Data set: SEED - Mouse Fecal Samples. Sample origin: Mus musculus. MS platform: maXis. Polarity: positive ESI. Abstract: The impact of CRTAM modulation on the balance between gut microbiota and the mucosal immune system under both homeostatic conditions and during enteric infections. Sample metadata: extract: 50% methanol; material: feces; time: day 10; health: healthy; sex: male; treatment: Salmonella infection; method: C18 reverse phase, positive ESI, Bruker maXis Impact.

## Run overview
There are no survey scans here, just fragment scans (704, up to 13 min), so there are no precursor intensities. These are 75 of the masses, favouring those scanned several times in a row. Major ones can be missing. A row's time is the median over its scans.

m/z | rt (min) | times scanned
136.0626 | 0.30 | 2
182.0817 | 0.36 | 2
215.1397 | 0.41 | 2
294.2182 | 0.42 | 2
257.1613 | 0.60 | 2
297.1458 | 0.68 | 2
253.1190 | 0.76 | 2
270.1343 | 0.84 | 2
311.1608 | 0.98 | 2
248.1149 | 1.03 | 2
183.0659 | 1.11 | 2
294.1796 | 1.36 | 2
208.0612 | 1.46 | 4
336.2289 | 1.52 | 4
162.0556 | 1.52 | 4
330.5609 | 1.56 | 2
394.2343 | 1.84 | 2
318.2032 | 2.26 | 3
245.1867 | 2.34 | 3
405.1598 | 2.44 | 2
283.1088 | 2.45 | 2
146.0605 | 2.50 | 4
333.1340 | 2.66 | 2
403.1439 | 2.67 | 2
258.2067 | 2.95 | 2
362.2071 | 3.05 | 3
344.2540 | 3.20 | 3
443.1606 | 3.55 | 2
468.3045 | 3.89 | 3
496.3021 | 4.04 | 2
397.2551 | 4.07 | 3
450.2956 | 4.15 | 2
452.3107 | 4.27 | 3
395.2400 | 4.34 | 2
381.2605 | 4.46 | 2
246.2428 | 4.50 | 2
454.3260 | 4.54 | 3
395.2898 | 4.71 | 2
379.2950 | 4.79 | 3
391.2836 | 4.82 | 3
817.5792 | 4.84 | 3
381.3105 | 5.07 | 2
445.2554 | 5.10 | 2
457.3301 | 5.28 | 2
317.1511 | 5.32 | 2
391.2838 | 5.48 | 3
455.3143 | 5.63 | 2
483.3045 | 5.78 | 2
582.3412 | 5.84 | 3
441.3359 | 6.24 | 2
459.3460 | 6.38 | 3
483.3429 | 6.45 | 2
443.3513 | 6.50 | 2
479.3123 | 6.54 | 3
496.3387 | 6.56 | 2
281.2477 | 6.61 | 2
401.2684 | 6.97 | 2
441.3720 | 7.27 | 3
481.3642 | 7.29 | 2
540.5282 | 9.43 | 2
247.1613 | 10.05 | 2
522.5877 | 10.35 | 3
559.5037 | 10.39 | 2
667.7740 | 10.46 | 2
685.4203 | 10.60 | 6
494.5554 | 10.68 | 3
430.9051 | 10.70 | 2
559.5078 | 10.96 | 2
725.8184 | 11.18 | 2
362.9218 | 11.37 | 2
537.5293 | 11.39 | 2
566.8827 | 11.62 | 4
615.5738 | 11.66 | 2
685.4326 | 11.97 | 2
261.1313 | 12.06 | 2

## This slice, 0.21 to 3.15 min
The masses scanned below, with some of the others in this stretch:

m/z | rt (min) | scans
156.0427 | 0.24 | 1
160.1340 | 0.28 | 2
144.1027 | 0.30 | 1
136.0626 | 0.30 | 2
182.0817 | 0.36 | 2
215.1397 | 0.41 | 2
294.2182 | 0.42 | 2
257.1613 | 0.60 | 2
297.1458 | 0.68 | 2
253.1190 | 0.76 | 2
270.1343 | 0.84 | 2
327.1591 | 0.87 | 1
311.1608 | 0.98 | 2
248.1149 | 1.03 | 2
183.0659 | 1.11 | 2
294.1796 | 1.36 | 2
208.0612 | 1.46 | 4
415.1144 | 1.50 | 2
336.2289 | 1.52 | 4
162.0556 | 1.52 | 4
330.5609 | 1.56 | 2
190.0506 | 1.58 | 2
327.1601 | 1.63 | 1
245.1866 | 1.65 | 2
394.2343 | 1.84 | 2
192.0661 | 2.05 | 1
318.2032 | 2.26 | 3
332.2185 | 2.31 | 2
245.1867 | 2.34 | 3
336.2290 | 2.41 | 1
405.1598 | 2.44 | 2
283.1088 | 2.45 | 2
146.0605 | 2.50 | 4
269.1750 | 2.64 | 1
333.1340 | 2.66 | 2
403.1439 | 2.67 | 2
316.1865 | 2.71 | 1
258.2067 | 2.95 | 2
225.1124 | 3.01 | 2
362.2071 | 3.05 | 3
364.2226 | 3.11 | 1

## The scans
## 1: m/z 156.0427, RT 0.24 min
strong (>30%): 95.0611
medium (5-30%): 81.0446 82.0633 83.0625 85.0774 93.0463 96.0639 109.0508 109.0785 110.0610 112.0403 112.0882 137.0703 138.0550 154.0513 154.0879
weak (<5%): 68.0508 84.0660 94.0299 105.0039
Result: Low-mass fragments fit 112.0403 C5H6NO2+.

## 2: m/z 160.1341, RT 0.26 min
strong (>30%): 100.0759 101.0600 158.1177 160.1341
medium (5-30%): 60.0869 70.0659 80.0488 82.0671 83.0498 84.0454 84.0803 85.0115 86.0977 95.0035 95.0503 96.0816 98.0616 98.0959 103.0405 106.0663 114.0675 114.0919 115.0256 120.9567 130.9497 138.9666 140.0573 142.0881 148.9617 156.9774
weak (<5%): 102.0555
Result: Ion formula C8H18NO2+; adduct and structure open.
Assigned peaks:
- 160.1341 = C8H18NO2+ precursor
- 114.0919 = C6H12NO+ (loss of C2H6O)
- 102.0555 = C4H8NO2+ (loss of C4H10)
- 101.0600 = C5H9O2+ (loss of C3H9N)
- 100.0759 = C5H10NO+ (loss of C3H8O)
- 98.0959 = C6H12N+ (loss of C2H6O2)
- 98.0616 = C5H8NO+
- 96.0816 = C6H10N+
- 86.0977 = C5H12N+ (loss of C3H6O2)
- 84.0803 = C5H10N+ (loss of C3H8O2)
- 84.0454 = C4H6NO+
- 83.0498 = C5H7O+
- 80.0488 = C5H6N+
- 70.0659 = C4H8N+ (loss of C4H10O2)

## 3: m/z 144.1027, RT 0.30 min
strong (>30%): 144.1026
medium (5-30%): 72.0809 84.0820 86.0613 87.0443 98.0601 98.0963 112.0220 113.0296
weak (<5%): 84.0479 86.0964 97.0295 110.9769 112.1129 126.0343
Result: Ion formula probably C7H14NO2+.
Assigned peaks:
- 144.1026 = C7H14NO2+ precursor
- 98.0963 = C6H12N+ (loss of CH2O2)
- 98.0601 = C5H8NO+ (loss of C2H6O)
- 87.0443 = C4H7O2+ (loss of C3H7N)
- 86.0964 = C5H12N+ (loss of C2H2O2)
- 86.0613 = C4H8NO+ (loss of C3H6O)
- 84.0820 = C5H10N+ (loss of C2H4O2)
- 72.0809 = C4H10N+ (loss of C3H4O2)

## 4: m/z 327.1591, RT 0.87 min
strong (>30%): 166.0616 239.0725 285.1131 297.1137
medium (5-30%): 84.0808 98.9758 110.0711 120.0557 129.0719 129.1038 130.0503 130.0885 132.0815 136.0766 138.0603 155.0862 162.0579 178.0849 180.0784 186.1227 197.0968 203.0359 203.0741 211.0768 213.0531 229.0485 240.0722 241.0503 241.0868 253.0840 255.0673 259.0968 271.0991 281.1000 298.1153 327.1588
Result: Mass differences fit C3H6 to 285.1131, C4H8 to 271.0991, C5H8 to 259.0968. Low-mass fragments fit 155.0862 C12H11+, 132.0815 C9H10N+, 129.1038 C6H13N2O+, 84.0808 C5H10N+.

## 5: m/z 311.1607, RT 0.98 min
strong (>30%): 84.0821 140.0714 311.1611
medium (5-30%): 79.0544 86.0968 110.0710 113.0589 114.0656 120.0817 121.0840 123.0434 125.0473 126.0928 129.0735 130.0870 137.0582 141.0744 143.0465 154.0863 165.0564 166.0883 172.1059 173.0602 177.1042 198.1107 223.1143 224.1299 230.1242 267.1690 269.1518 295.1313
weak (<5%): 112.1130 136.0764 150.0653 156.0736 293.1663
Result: Likely formula C15H22N2O5 ([M+H]+, ion C15H23N2O5+). Likely class: Carboxylic acids and derivatives. A better scan would help confirm this.
Assigned peaks:
- 311.1611 = C15H23N2O5+ precursor
- 295.1313 = C14H19N2O5+ (loss of CH4)
- 269.1518 = C13H21N2O4+ (loss of C2H2O)
- 224.1299 = C12H18NO3+ (loss of C3H5NO2)
- 177.1042 = C10H13N2O+
- 165.0564 = C9H9O3+
- 154.0863 = C8H12NO2+
- 143.0465 = C5H7N2O3+
- 140.0714 = C7H10NO2+
- 136.0764 = C8H10NO+
- 130.0870 = C6H12NO2+
- 126.0928 = C7H12NO+
- 125.0473 = C6H7NO2+•
- 123.0434 = C7H7O2+
- 120.0817 = C8H10N+
- 113.0589 = C6H9O2+
- 112.1130 = C7H14N+
- 86.0968 = C5H12N+
- 84.0821 = C5H10N+
- 79.0544 = C6H7+

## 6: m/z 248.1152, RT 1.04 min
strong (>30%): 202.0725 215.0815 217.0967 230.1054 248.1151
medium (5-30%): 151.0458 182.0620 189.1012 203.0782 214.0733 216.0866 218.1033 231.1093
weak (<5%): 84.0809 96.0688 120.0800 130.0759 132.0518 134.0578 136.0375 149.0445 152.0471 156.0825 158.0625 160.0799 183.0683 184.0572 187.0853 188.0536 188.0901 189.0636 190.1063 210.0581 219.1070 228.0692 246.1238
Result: Ion formula probably C11H14N5O2+. A better scan would help confirm this.
Assigned peaks:
- 248.1151 = C11H14N5O2+ precursor
- 230.1054 = C11H12N5O+ (loss of H2O)
- 218.1033 = C10H12N5O+ (loss of CH2O)
- 217.0967 = C10H11N5O+•
- 215.0815 = C10H9N5O+•
- 214.0733 = C10H8N5O+
- 202.0725 = C9H8N5O+ (loss of C2H6O)
- 189.1012 = C9H11N5+•
Ranked candidates for C11H13N5O2 [M+H]+:
- CC(CO)c1cn2c3nc[nH]c3c(=O)n(C)c2n1 (in silico) (0.11)
- none of these (0.89)

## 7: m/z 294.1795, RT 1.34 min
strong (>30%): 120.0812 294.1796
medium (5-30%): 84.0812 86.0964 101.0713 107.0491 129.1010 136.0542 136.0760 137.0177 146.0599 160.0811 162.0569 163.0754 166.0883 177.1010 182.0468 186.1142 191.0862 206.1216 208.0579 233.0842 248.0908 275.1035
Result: Low-mass fragments fit 120.0812 C8H10N+, 101.0713 C4H9N2O+, 86.0964 C5H12N+, 84.0812 C5H10N+.

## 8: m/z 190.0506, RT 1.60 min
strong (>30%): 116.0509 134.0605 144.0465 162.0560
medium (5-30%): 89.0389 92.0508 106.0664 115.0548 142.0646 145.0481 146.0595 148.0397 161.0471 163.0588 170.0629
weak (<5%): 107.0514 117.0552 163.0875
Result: Reads as metal adduct ion.

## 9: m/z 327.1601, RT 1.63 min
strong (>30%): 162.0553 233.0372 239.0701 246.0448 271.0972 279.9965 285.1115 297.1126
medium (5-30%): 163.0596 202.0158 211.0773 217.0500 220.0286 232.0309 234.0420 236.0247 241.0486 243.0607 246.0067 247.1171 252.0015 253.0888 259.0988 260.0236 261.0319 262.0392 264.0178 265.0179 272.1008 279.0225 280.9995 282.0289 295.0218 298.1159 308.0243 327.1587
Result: Mass differences fit C4H8 to 271.0972, C5H8 to 259.0988.

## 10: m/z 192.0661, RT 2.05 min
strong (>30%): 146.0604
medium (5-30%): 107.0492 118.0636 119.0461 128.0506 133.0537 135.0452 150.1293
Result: Tentatively 5-hydroxyindole-3-acetic acid, O=C(O)Cc1c[nH]c2ccc(O)cc12 (C10H9NO3, [M+H]+).
Assigned peaks:
- 146.0604 = C9H8NO+ (loss of CH2O2)
- 135.0452 = C8H7O2+ (loss of C2H3NO)
- 133.0537 = C8H7NO+•
- 128.0506 = C9H6N+ (loss of CH2O2 + H2O)
- 107.0492 = C7H7O+ (loss of C3H3NO2)
Ranked candidates for C10H9NO3 [M+H]+:
- 5-hydroxyindole-3-acetic acid, O=C(O)Cc1c[nH]c2ccc(O)cc12 (0.62)
- none of these (0.38)

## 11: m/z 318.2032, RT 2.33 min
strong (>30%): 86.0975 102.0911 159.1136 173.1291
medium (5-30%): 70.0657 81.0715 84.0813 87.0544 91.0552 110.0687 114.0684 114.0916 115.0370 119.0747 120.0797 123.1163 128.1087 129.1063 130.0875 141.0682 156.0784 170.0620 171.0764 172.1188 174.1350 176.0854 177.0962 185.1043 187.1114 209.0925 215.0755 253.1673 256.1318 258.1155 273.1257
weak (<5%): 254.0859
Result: Likely formula C14H27N3O5 ([M+H]+, ion C14H28N3O5+). Likely class: Carboxylic acids and derivatives.
Assigned peaks:
- 187.1114 = C13H15O+
- 173.1291 = C8H17N2O2+
- 171.0764 = C7H11N2O3+
- 159.1136 = C7H15N2O2+
- 130.0875 = C6H12NO2+
- 123.1163 = C9H15+
- 114.0916 = C6H12NO+
- 102.0911 = C5H12NO+
- 91.0552 = C7H7+
- 87.0544 = C3H7N2O+
- 86.0975 = C5H12N+
- 84.0813 = C5H10N+
- 70.0657 = C4H8N+
Ranked candidates for C14H27N3O5 [M+H]+:
- Ser-Val-Ile, CCC(C)C(NC(=O)C(NC(=O)C(N)CO)C(C)C)C(=O)O (0.10)
- Ser-Ile-Val, CCC(C)C(NC(=O)C(N)CO)C(=O)NC(C(=O)O)C(C)C (0.07)
- Ser-Leu-Val, CC(C)CC(NC(=O)C(N)CO)C(=O)NC(C(=O)O)C(C)C (0.05)
- Leu-Ser-Val, CC(C)CC(N)C(=O)NC(CO)C(=O)NC(C(=O)O)C(C)C (0.05)
- none of these (0.73)

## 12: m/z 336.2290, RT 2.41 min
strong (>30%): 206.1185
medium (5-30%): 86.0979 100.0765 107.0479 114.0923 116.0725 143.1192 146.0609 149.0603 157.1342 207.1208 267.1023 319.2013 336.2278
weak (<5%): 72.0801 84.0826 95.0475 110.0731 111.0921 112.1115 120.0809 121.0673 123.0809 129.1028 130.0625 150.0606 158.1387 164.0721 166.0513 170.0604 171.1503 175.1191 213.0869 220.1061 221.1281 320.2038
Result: Likely formula C18H29N3O3 ([M+H]+, ion C18H30N3O3+).
Assigned peaks:
- 336.2278 = C18H30N3O3+ precursor
- 319.2013 = C18H27N2O3+ (loss of NH3)
- 206.1185 = C12H16NO2+
- 164.0721 = C9H10NO2+
- 157.1342 = C8H17N2O+
- 149.0603 = C9H9O2+
- 146.0609 = C9H8NO+
- 143.1192 = C7H15N2O+
- 114.0923 = C6H12NO+
- 107.0479 = C5H5N3+•
- 100.0765 = C5H10NO+
- 86.0979 = C5H12N+
Ranked candidates for C18H29N3O3 [M+H]+:
- CC(=O)NCCCCNCCCNC(=O)CCc1ccc(O)cc1 (in silico) (0.20)
- none of these (0.80)

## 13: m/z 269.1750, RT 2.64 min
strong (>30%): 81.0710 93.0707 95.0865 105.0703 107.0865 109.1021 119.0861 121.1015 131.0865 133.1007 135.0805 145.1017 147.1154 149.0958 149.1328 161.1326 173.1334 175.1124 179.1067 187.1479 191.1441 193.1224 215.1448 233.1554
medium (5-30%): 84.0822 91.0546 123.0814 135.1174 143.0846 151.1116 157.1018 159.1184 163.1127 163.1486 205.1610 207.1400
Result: Mass differences fit 2 H2O to 233.1554, 3 H2O to 215.1448, CH2O2 + H2O to 205.1610. Low-mass fragments fit 163.1486 C12H19+, 161.1326 C12H17+, 149.1328 C11H17+, 135.1174 C10H15+, 121.1015 C9H13+, 119.0861 C9H11+, 109.1021 C8H13+, 107.0865 C8H11+, 105.0703 C8H9+, 95.0865 C7H11+, 93.0707 C7H9+, 91.0546 C7H7+, 84.0822 C5H10N+, 81.0710 C6H9+.

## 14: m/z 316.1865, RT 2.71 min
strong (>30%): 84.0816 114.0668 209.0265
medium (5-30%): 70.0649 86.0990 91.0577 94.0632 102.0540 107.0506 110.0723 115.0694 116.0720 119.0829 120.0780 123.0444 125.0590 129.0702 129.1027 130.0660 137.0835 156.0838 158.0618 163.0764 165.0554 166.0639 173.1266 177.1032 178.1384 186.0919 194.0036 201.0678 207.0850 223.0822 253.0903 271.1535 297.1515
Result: Low-mass fragments fit 130.0660 C9H8N+, 129.0702 C10H9+, 116.0720 C5H10NO2+, 107.0506 C7H7O+, 84.0816 C5H10N+, 70.0649 C4H8N+.

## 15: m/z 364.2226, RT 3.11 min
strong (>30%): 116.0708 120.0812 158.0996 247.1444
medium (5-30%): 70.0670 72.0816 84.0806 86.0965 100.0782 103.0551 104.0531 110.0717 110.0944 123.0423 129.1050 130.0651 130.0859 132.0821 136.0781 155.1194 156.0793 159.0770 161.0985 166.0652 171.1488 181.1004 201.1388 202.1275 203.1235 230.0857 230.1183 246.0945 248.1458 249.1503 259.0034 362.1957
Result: Low-mass fragments fit 155.1194 C8H15N2O+, 132.0821 C9H10N+, 130.0651 C9H8N+, 120.0812 C8H10N+, 116.0708 C5H10NO2+, 103.0551 C8H7+, 86.0965 C5H12N+, 84.0806 C5H10N+, 72.0816 C4H10N+.

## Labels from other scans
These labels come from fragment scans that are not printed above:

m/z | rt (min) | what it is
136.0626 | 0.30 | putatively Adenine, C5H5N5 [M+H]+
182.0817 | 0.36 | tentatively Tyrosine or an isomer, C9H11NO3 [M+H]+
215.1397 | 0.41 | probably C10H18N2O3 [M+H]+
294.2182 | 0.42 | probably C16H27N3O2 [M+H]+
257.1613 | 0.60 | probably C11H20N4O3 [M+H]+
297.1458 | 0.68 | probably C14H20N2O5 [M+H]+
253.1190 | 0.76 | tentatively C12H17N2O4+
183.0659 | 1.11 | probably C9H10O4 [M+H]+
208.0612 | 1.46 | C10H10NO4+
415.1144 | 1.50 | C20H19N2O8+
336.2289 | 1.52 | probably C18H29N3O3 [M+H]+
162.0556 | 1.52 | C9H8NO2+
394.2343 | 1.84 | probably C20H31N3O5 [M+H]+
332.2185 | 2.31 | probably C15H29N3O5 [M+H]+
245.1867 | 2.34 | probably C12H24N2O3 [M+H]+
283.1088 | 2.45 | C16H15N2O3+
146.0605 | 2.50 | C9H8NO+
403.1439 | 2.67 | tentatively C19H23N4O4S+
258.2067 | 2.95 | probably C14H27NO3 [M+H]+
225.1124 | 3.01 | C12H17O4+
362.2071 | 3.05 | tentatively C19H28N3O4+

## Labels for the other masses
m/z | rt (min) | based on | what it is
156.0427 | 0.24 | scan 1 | not assigned
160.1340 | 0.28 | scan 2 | C8H18NO2+
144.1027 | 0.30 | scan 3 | tentatively C7H14NO2+
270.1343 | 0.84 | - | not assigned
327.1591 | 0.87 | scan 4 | not assigned
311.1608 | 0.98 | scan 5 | probably C15H22N2O5 [M+H]+
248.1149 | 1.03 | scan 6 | tentatively C11H14N5O2+
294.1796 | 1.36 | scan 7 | not assigned
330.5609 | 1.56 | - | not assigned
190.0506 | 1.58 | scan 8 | probably a metal adduct ion
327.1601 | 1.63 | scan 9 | not assigned
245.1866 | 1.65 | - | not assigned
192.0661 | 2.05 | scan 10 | tentatively 5-hydroxyindole-3-acetic acid, C10H9NO3 [M+H]+
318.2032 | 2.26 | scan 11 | probably C14H27N3O5 [M+H]+
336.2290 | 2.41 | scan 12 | probably C18H29N3O3 [M+H]+
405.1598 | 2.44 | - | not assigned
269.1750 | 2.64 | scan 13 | not assigned
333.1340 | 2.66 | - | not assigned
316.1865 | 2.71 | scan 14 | not assigned
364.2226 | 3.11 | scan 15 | not assigned